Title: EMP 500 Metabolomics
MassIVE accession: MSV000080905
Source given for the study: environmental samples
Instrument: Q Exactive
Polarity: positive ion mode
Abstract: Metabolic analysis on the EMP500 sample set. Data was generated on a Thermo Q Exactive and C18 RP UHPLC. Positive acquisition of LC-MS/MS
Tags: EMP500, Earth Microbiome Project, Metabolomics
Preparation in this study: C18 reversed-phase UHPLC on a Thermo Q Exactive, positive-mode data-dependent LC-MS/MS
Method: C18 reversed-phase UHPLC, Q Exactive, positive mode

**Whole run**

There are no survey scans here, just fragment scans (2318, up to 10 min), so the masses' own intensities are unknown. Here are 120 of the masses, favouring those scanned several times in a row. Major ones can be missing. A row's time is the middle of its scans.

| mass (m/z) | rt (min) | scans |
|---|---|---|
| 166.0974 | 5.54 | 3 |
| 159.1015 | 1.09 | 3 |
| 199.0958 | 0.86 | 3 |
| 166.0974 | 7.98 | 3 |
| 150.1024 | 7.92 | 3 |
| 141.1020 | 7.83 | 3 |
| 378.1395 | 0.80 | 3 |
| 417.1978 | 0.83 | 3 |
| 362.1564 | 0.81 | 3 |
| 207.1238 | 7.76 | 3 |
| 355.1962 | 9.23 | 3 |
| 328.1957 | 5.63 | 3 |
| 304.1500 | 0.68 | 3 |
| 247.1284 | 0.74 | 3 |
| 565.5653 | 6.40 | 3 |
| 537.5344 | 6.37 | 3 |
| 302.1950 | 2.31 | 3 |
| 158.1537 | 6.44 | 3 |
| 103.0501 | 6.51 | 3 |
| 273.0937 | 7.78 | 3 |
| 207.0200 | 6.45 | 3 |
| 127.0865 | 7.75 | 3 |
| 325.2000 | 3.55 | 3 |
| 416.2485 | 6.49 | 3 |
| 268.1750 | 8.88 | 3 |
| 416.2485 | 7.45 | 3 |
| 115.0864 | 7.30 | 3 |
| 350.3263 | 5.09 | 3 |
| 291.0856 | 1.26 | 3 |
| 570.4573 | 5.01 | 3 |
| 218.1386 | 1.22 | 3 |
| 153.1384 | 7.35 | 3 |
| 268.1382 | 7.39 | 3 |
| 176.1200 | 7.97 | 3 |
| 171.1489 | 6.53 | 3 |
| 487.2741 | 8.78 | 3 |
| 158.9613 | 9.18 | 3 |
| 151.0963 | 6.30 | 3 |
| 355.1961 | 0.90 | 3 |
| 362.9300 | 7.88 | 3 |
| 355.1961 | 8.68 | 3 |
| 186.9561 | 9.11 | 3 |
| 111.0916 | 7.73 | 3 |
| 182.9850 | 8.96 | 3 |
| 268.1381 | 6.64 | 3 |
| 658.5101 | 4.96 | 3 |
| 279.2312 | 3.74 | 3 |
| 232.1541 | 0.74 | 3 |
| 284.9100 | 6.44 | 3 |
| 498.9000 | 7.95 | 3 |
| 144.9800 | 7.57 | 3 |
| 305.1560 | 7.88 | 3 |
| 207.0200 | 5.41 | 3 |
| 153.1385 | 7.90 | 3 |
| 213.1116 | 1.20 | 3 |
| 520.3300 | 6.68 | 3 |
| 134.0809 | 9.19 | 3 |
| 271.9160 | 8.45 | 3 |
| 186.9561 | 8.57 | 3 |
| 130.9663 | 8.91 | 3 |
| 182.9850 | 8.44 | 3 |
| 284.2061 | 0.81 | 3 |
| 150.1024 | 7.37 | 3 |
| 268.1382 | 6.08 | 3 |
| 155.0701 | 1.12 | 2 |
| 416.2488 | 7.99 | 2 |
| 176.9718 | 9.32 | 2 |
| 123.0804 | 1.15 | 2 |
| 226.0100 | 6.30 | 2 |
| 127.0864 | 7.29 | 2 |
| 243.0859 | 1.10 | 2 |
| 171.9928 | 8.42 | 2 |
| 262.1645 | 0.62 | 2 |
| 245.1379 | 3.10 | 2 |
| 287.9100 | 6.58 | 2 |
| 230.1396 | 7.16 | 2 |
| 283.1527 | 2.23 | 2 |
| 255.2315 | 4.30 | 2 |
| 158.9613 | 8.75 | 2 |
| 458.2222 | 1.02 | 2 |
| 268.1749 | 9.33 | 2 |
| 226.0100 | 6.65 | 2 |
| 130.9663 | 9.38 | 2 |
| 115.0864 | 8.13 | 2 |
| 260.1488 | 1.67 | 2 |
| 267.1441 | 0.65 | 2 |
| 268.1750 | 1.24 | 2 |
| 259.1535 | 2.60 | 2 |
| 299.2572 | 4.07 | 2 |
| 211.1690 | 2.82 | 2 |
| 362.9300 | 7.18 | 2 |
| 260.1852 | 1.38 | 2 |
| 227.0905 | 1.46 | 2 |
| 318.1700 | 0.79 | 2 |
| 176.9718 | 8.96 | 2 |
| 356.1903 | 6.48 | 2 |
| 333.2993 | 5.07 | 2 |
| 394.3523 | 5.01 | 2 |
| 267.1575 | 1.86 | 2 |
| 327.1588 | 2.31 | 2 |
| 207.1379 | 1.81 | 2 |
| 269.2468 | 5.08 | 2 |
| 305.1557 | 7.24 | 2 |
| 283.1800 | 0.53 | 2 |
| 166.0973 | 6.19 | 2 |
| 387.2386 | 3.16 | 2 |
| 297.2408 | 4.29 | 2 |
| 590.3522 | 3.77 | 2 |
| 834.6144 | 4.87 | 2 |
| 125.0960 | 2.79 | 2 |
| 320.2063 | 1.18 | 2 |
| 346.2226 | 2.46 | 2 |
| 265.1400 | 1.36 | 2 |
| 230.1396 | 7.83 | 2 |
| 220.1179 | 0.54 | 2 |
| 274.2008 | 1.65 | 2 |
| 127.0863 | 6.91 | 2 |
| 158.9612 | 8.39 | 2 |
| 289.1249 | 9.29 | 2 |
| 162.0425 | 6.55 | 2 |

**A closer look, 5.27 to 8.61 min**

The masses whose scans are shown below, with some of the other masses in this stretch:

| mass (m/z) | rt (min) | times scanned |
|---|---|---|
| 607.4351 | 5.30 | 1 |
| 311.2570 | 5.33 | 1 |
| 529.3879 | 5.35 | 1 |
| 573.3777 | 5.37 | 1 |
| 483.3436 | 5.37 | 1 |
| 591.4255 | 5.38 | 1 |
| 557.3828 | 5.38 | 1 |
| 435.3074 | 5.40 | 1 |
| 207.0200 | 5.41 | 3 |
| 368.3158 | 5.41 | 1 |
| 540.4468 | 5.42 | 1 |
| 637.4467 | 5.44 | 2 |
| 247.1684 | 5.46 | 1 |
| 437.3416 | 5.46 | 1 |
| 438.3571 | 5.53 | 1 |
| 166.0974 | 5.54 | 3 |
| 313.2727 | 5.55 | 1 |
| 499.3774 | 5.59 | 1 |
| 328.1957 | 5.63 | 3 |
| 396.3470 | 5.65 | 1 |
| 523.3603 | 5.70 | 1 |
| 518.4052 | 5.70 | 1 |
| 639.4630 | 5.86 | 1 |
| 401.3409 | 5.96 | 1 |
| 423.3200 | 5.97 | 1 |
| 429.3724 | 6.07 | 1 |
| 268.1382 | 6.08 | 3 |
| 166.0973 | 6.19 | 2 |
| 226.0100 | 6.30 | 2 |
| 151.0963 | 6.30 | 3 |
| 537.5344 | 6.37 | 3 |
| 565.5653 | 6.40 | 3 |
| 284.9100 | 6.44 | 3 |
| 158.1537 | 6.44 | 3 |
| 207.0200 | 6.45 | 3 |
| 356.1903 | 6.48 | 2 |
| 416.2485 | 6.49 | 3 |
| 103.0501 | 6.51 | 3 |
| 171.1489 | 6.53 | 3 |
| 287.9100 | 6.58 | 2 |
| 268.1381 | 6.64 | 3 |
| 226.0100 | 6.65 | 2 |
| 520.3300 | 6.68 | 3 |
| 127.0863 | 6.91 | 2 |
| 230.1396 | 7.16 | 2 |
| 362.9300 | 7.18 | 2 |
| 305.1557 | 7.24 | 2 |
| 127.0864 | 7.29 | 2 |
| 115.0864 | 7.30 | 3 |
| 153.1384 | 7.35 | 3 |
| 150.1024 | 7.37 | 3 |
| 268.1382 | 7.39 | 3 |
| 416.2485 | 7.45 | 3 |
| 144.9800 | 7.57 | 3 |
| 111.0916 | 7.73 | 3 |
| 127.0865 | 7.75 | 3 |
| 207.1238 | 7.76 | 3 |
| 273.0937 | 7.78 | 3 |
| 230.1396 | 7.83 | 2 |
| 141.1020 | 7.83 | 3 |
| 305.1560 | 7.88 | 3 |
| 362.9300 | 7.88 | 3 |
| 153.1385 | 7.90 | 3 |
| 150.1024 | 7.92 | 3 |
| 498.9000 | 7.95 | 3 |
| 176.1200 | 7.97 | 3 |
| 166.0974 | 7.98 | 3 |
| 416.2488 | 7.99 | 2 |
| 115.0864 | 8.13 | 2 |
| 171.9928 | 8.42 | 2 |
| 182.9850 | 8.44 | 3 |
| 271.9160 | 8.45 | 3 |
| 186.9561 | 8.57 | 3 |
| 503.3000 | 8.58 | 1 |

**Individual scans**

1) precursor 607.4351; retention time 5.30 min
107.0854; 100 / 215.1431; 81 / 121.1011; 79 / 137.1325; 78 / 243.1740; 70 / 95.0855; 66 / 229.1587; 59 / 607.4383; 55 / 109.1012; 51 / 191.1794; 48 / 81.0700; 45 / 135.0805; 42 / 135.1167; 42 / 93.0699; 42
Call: Best ion formula, uncertain: C39H59O5+. This ion alone may not settle the call.
Assigned peaks: 607.4383: C39H59O5+ (precursor) | 243.1740: C17H23O+ | 229.1587: C16H21O+ | 215.1431: C15H19O+ | 191.1794: C14H23+ | 137.1325: C10H17+ | 135.1167: C10H15+ | 135.0805: C9H11O+ | 121.1011: C9H13+ | 109.1012: C8H13+ | 107.0854: C8H11+ | 95.0855: C7H11+ | 93.0699: C7H9+ | 81.0700: C6H9+

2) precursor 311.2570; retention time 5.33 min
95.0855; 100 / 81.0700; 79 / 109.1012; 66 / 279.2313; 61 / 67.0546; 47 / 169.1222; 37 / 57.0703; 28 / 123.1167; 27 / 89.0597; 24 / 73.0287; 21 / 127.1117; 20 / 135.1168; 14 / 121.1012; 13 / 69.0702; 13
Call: Probably FA 18:2;O methyl ester, C19H34O3, as [M+H]+.
Assigned peaks: 279.2313: C18H31O2+ | 169.1222: C10H17O2+ | 135.1168: C10H15+ | 127.1117: C8H15O+ | 123.1167: C9H15+ | 121.1012: C9H13+ | 109.1012: C8H13+ | 95.0855: C7H11+ | 81.0700: C6H9+ | 73.0287: C3H5O2+ | 69.0702: C5H9+ | 67.0546: C5H7+ | 57.0703: C4H9+

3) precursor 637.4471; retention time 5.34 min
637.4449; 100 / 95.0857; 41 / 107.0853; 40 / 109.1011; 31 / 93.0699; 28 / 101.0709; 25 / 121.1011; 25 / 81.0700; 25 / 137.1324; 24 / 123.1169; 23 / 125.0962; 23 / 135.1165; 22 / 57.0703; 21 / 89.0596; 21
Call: By mass alone: 137.1324 C10H17+, 135.1165 C10H15+, 125.0962 C8H13O+, 123.1169 C9H15+, 121.1011 C9H13+, 109.1011 C8H13+, 107.0853 C8H11+, 101.0709 C4H9N2O+, 95.0857 C7H11+, 93.0699 C7H9+, 89.0596 C4H9O2+, 81.0700 C6H9+, 57.0703 C4H9+. Commonly read as 89.0596 (polyethylene glycol unit), though other structures fit. Formula candidates: C40H61O6+, score 0.36. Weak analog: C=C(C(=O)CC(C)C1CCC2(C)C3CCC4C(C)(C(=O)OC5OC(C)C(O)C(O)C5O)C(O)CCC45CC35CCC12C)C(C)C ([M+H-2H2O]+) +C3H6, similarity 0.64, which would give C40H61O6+.

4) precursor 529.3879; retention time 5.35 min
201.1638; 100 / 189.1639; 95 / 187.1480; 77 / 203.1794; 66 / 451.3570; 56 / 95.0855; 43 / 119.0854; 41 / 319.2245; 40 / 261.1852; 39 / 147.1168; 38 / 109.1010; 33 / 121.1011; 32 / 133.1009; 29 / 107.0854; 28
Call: C33H53O5+; most likely C33H52O5 as [M+H]+. No structure assigned. Class: Prenol lipids.
Assigned peaks: 451.3570: C31H47O2+ | 261.1852: C17H25O2+ | 203.1794: C15H23+ | 201.1638: C15H21+ | 189.1639: C14H21+ | 187.1480: C14H19+ | 147.1168: C11H15+ | 133.1009: C10H13+ | 121.1011: C9H13+ | 119.0854: C9H11+ | 109.1010: C8H13+ | 107.0854: C8H11+ | 95.0855: C7H11+

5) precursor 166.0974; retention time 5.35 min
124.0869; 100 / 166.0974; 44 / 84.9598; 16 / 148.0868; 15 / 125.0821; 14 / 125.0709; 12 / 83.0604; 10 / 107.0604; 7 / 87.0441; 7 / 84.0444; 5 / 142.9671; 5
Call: C8H12N3O+; most likely C8H11N3O as [M+H]+. No structure assigned.
Structure candidates for C8H11N3O [M+H]+, most likely first: N-(2,5-dimethylpyrimidin-4-yl)acetamide, CC(=O)Nc1nc(C)ncc1C (in silico) 9% | CC(=O)Nc1cnc(C)nc1C (in silico) 4% | CC(=O)Nc1nc(C)cnc1C (in silico) 4% | none of these 83%
Assigned peaks: 166.0974: C8H12N3O+ (precursor) | 148.0868: C8H10N3+ | 125.0709: C6H9N2O+ | 124.0869: C6H10N3+ | 107.0604: C6H7N2+ | 84.0444: C4H6NO+ | 83.0604: C4H7N2+

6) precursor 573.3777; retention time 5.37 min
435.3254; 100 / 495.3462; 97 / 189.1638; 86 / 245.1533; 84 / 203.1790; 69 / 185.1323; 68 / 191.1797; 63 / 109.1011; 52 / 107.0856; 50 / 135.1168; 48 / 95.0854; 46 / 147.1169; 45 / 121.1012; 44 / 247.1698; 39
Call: C34H53O7+; most likely C34H52O7 as [M+H]+. No structure assigned. Class: Prenol lipids.
Assigned peaks: 495.3462: C32H47O4+ | 435.3254: C30H43O2+ | 247.1698: C16H23O2+ | 245.1533: C16H21O2+ | 203.1790: C15H23+ | 191.1797: C14H23+ | 189.1638: C14H21+ | 185.1323: C14H17+ | 147.1169: C11H15+ | 135.1168: C10H15+ | 121.1012: C9H13+ | 109.1011: C8H13+ | 107.0856: C8H11+ | 95.0854: C7H11+

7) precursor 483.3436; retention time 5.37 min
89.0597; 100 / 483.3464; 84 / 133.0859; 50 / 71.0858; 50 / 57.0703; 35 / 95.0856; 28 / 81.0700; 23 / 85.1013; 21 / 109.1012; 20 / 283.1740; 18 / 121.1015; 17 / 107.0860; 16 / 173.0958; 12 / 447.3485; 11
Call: By mass alone: 133.0859 C6H13O3+, 121.1015 C9H13+, 109.1012 C8H13+, 107.0860 C8H11+, 95.0856 C7H11+, 89.0597 C4H9O2+, 85.1013 C6H13+, 81.0700 C6H9+, 71.0858 C5H11+, 57.0703 C4H9+. Commonly read as 133.0859 (polyethylene glycol unit), 89.0597 (polyethylene glycol unit), though other structures fit. Formula candidates: C26H47N2O6+, score 0.16.

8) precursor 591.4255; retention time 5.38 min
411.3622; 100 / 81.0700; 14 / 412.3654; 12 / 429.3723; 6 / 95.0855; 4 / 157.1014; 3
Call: [M+H]+ of C35H58O7; a weak lead is CCC(CCC(C)C1CCC2C3C(=O)C=C4CC(OC5OC(CO)C(O)C(O)C5O)CCC4(C)C3CCC12C)C(C)C or something close to it. Class: Steroids and steroid derivatives.
Assigned peaks: 429.3723: C29H49O2+ | 411.3622: C29H47O+ | 95.0855: C7H11+ | 81.0700: C6H9+

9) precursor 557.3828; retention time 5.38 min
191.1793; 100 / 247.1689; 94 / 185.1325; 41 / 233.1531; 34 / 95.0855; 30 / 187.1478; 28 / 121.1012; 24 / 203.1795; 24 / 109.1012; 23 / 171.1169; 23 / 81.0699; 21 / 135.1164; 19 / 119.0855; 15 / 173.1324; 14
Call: C34H53O6+; most likely C34H52O6 as [M+H]+. No structure assigned. Class: Prenol lipids.
Assigned peaks: 247.1689: C16H23O2+ | 233.1531: C15H21O2+ | 203.1795: C15H23+ | 191.1793: C14H23+ | 187.1478: C14H19+ | 185.1325: C14H17+ | 173.1324: C13H17+ | 171.1169: C13H15+ | 135.1164: C10H15+ | 121.1012: C9H13+ | 119.0855: C9H11+ | 109.1012: C8H13+ | 95.0855: C7H11+ | 81.0699: C6H9+

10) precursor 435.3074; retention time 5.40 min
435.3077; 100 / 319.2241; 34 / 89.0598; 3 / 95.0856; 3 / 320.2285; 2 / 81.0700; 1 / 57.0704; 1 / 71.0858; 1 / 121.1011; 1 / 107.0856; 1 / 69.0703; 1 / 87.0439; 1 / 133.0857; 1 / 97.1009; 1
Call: Best ion formula, uncertain: C24H44NaO5+.
Assigned peaks: 435.3077: C24H44NaO5+ (precursor) | 319.2241: C18H32NaO3+ | 95.0856: C7H11+ | 81.0700: C6H9+ | 71.0858: C5H11+ | 57.0704: C4H9+

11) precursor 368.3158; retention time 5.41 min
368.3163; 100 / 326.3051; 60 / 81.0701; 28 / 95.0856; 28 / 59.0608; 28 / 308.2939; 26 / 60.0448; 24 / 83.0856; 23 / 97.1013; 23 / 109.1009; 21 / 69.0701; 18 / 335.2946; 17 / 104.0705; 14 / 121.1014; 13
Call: Best ion formula, uncertain: C22H42NO3+.
Assigned peaks: 368.3163: C22H42NO3+ (precursor) | 326.3051: C20H40NO2+ | 308.2939: C20H38NO+ | 121.1014: C9H13+ | 109.1009: C8H13+ | 104.0705: C4H10NO2+ | 97.1013: C7H13+ | 95.0856: C7H11+ | 83.0856: C6H11+ | 81.0701: C6H9+ | 69.0701: C5H9+ | 60.0448: C2H6NO+

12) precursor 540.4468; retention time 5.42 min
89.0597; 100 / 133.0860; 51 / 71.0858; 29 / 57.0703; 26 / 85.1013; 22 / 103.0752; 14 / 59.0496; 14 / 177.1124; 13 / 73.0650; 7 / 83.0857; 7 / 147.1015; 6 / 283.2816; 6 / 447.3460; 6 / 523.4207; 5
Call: C28H62NO8+; most likely C28H58O8 as [M+NH4]+. No structure assigned. Class: Organooxygen compounds.
Structure candidates for C28H58O8 [M+NH4]+, most likely first: CCCCCCCCCCCCCCOCCOCCOCCOCCOCCOCCOCCO 48% | none of these 52%
Assigned peaks: 523.4207: C28H59O8+ | 147.1015: C7H15O3+ | 103.0752: C5H11O2+ | 85.1013: C6H13+ | 83.0857: C6H11+ | 73.0650: C4H9O+ | 71.0858: C5H11+ | 59.0496: C3H7O+ | 57.0703: C4H9+

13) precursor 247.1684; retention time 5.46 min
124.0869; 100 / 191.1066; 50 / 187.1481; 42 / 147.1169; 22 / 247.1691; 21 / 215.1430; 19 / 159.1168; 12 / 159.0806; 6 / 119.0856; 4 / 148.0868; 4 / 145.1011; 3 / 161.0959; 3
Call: The ion at 124.0869 would be the monomer if this is a proton-bound dimer. Precursor loses CH4O to 215.1430, C4H8 to 191.1066, C2H4O2 to 187.1481. By mass alone: 159.1168 C12H15+, 147.1169 C11H15+, 124.0869 C6H10N3+.

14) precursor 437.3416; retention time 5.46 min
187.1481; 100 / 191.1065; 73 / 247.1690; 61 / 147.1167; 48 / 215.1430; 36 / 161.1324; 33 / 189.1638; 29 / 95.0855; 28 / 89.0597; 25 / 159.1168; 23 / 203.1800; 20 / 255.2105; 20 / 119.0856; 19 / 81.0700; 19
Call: Composition C30H45O2+; not identified further.
Assigned peaks: 255.2105: C19H27+ | 247.1690: C16H23O2+ | 215.1430: C15H19O+ | 203.1800: C15H23+ | 191.1065: C12H15O2+ | 189.1638: C14H21+ | 187.1481: C14H19+ | 161.1324: C12H17+ | 159.1168: C12H15+ | 147.1167: C11H15+ | 119.0856: C9H11+ | 95.0855: C7H11+ | 81.0700: C6H9+

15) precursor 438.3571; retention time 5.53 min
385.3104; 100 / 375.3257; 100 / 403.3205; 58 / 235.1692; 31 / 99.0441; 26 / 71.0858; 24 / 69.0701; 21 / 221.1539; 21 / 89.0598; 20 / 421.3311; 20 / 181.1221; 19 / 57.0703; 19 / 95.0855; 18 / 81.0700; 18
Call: C26H48NO4+; most likely C26H44O4 as [M+NH4]+. No structure assigned.
Assigned peaks: 421.3311: C26H45O4+ | 403.3205: C26H43O3+ | 385.3104: C26H41O2+ | 375.3257: C25H43O2+ | 235.1692: C15H23O2+ | 221.1539: C14H21O2+ | 181.1221: C11H17O2+ | 99.0441: C5H7O2+ | 95.0855: C7H11+ | 81.0700: C6H9+ | 71.0858: C5H11+ | 69.0701: C5H9+ | 57.0703: C4H9+

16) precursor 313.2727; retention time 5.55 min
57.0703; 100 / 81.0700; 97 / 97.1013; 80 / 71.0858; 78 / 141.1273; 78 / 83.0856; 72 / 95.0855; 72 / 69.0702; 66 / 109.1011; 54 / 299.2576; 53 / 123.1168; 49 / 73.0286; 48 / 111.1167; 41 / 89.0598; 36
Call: Composition C19H37O3+; not identified further. Class: Fatty Acyls.
Assigned peaks: 299.2576: C18H35O3+ | 141.1273: C9H17O+ | 123.1168: C9H15+ | 111.1167: C8H15+ | 109.1011: C8H13+ | 97.1013: C7H13+ | 95.0855: C7H11+ | 83.0856: C6H11+ | 81.0700: C6H9+ | 73.0286: C3H5O2+ | 71.0858: C5H11+ | 69.0702: C5H9+ | 57.0703: C4H9+

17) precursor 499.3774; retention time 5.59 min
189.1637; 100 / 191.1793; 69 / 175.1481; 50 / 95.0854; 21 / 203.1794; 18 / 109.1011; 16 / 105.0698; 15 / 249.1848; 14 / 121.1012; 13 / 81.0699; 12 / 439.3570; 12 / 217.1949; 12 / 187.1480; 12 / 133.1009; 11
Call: Composition C32H51O4+; not identified further. Class: Prenol lipids.
Assigned peaks: 439.3570: C30H47O2+ | 249.1848: C16H25O2+ | 217.1949: C16H25+ | 203.1794: C15H23+ | 191.1793: C14H23+ | 189.1637: C14H21+ | 187.1480: C14H19+ | 175.1481: C13H19+ | 133.1009: C10H13+ | 121.1012: C9H13+ | 109.1011: C8H13+ | 105.0698: C8H9+ | 95.0854: C7H11+ | 81.0699: C6H9+

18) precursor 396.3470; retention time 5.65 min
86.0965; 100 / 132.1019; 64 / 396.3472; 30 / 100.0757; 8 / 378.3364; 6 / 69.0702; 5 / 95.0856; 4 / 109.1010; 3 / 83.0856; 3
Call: C24H46NO3+; most likely C24H45NO3 as [M+H]+. No structure assigned. Class: Carboxylic acids and derivatives.
Assigned peaks: 396.3472: C24H46NO3+ (precursor) | 378.3364: C24H44NO2+ | 132.1019: C6H14NO2+ | 100.0757: C5H10NO+ | 95.0856: C7H11+ | 86.0965: C5H12N+ | 69.0702: C5H9+

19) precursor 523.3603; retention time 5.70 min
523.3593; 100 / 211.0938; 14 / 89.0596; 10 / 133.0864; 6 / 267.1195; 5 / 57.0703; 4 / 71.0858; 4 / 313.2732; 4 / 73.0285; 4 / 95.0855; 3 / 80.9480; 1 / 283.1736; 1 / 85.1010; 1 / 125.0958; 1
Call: Best ion formula, uncertain: C28H52NaO7+.
Assigned peaks: 523.3593: C28H52NaO7+ (precursor) | 313.2732: C19H37O3+ | 267.1195: C12H20NaO5+ | 211.0938: C9H16NaO4+ | 125.0958: C8H13O+ | 95.0855: C7H11+ | 85.1010: C6H13+ | 73.0285: C3H5O2+ | 71.0858: C5H11+ | 57.0703: C4H9+

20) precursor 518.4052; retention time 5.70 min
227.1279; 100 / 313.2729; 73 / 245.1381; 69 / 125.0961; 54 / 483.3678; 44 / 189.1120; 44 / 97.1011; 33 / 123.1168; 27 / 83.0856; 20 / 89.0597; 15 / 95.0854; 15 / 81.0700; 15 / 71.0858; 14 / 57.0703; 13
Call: Best ion formula, uncertain: C28H56NO7+.
Assigned peaks: 483.3678: C28H51O6+ | 313.2729: C19H37O3+ | 245.1381: C12H21O5+ | 227.1279: C12H19O4+ | 189.1120: C9H17O4+ | 125.0961: C8H13O+ | 123.1168: C9H15+ | 97.1011: C7H13+ | 95.0854: C7H11+ | 83.0856: C6H11+ | 81.0700: C6H9+ | 71.0858: C5H11+ | 57.0703: C4H9+

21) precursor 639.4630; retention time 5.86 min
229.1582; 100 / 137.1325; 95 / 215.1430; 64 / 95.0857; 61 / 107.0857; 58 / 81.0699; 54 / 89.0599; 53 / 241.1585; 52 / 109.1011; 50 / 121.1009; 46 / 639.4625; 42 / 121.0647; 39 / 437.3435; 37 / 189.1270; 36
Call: By mass alone: 137.1325 C10H17+, 121.1009 C9H13+, 121.0647 C8H9O+, 109.1011 C8H13+, 107.0857 C8H11+, 95.0857 C7H11+, 89.0599 C4H9O2+, 81.0699 C6H9+. Commonly read as 89.0599 (polyethylene glycol unit), though other structures fit.

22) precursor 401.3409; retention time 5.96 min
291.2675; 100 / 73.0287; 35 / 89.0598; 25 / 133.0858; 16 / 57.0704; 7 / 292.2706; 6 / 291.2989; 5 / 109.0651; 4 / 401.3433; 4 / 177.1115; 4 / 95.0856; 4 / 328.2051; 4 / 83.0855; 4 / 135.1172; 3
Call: C27H45O2+; most likely C27H44O2 as [M+H]+. No structure assigned.
Structure candidates for C27H44O2 [M+H]+, most likely first: Calcidiol, C=C1CCC(O)CC1=CC=C1CCCC2(C)C1CCC2C(C)CCCC(C)(C)O 29% | 7-Oxocholesterol, CC(C)CCCC(C)C1CCC2C3C(=O)C=C4CC(O)CCC4(C)C3CCC12C 4% | C=C1CCC(O)C2(C1)OC2C=C1CCCC2(C)C1CCC2C(C)CCCC(C)C (in silico) 3% | none of these 64%
Assigned peaks: 401.3433: C27H45O2+ (precursor) | 291.2675: C20H35O+ | 109.0651: C7H9O+ | 73.0287: C3H5O2+ | 57.0704: C4H9+

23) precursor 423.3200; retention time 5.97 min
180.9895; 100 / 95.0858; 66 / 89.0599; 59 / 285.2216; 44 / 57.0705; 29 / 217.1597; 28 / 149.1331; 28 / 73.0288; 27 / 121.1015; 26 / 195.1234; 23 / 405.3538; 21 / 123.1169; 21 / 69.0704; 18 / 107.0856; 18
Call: By mass alone: 149.1331 C11H17+, 123.1169 C9H15+, 121.1015 C9H13+, 107.0856 C8H11+, 95.0858 C7H11+, 89.0599 C4H9O2+, 73.0288 C3H5O2+, 69.0704 C5H9+, 57.0705 C4H9+. Commonly read as 89.0599 (polyethylene glycol unit), though other structures fit.

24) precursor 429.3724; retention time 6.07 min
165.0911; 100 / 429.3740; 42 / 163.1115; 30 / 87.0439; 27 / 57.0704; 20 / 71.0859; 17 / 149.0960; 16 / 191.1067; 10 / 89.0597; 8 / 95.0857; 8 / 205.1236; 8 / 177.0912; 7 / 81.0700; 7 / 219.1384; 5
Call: Best ion formula, uncertain: C29H49O2+. Class: Prenol lipids.
Structure candidates, most likely first: Cc1c(C)c2c(c(C)c1O)CCC(C)(C=CCC(C)CCCC(C)CCCC(C)C)O2 as [M+H]+ 20% | 13-hydroxy-alpha-tocopherol, Cc1c(C)c2c(c(C)c1O)CCC(C)(CCCC(C)CCCC(C)CCCC(C)CO)O2 as [M+H-H2O]+ 4% | Cc1c(C)c2c(c(C)c1O)CCC(C)(CCCC(C)CCCC(C)CCCC(C)(C)O)O2 as [M+H-H2O]+ 3% | Cc1c(C)c2c(c(C)c1O)CCC(C)(CCCC(C)CCCC(C)CCC1CC1C)O2 as [M+H]+ 3% | none of these 70%
Assigned peaks: 429.3740: C29H49O2+ (precursor) | 219.1384: C14H19O2+ | 191.1067: C12H15O2+ | 177.0912: C11H13O2+ | 165.0911: C10H13O2+ | 163.1115: C11H15O+ | 149.0960: C10H13O+ | 95.0857: C7H11+ | 87.0439: C4H7O2+ | 81.0700: C6H9+ | 71.0859: C5H11+ | 57.0704: C4H9+

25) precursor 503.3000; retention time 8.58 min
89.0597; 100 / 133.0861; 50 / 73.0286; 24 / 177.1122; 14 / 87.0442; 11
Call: Formula candidates: C29H43O7+, score 0.80. Top candidate: [M+H]+ of C29H42O7. Assuming C29H43O7+: peaks explained: 87.0442 C4H7O2+, 73.0286 C3H5O2+.

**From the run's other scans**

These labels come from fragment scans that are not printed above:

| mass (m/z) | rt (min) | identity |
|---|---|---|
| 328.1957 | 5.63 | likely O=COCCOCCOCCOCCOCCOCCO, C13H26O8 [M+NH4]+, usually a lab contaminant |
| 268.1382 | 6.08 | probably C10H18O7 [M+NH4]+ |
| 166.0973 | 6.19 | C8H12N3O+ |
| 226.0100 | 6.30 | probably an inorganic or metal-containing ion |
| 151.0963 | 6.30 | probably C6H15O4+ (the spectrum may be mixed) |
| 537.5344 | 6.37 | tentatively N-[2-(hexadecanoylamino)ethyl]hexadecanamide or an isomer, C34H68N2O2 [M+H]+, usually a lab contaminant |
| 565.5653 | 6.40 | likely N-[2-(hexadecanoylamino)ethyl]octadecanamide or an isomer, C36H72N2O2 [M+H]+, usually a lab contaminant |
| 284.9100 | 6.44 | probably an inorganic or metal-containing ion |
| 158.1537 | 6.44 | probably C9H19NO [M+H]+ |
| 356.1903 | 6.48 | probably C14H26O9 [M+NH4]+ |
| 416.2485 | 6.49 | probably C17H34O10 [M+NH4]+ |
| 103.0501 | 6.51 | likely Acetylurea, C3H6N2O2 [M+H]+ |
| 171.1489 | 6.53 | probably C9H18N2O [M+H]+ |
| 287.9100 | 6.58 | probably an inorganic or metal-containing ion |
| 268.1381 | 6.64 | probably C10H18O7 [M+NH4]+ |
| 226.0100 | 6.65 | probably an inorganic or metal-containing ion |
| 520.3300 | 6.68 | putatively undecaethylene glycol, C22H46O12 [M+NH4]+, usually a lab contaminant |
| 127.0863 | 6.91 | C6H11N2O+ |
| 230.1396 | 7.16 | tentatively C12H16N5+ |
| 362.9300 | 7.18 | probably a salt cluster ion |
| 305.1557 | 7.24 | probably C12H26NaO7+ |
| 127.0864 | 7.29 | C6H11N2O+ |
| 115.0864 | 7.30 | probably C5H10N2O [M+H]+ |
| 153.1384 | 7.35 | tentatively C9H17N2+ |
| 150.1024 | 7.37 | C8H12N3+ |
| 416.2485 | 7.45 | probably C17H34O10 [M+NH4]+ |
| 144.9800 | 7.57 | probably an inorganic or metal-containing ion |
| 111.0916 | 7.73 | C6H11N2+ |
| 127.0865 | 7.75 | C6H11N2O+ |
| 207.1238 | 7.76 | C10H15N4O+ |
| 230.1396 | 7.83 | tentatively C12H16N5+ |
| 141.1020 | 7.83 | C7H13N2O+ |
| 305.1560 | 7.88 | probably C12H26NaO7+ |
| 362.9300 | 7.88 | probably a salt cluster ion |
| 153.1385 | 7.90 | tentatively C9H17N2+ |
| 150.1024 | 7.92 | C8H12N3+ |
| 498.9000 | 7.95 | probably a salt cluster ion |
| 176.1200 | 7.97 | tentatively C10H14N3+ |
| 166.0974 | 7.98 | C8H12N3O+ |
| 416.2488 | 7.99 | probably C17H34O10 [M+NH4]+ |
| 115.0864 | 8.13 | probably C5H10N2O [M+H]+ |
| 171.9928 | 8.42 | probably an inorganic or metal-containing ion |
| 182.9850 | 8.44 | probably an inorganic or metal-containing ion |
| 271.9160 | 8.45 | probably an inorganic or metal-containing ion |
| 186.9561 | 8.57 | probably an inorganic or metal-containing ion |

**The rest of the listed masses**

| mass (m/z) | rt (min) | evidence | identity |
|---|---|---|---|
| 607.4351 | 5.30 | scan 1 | tentatively C39H59O5+ |
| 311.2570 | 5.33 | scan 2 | likely FA 18:2;O methyl ester, C19H34O3 [M+H]+ |
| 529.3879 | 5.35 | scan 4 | probably C33H52O5 [M+H]+ |
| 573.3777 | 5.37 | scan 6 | probably C34H52O7 [M+H]+ |
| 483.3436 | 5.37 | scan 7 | not assigned |
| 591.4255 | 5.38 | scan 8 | tentatively CCC(CCC(C)C1CCC2C3C(=O)C=C4CC(OC5OC(CO)C(O)C(O)C5O)CCC4(C)C3CCC12C)C(C)C or an isomer, C35H58O7 [M+H]+ |
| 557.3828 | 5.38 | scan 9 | probably C34H52O6 [M+H]+ |
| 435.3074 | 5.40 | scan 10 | tentatively C24H44NaO5+ |
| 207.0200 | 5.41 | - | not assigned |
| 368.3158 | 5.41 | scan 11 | tentatively C22H42NO3+ |
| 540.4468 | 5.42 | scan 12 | probably C28H58O8 [M+NH4]+ |
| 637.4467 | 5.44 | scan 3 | not assigned |
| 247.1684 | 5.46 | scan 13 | not assigned |
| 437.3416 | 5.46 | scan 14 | C30H45O2+ |
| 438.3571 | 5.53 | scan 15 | probably C26H44O4 [M+NH4]+ |
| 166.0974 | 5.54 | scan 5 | probably C8H11N3O [M+H]+ |
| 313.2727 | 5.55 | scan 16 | C19H37O3+ |
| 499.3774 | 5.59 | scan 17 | C32H51O4+ |
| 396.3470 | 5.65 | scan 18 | probably C24H45NO3 [M+H]+ |
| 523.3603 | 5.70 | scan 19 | tentatively C28H52NaO7+ |
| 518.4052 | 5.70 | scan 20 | tentatively C28H56NO7+ |
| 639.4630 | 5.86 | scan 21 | not assigned |
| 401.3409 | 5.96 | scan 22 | probably C27H44O2 [M+H]+ |
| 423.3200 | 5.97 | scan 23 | not assigned |
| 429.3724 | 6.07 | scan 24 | tentatively C29H49O2+ |
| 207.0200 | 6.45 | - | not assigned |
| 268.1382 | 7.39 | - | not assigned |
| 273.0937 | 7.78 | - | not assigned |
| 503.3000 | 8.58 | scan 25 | not assigned |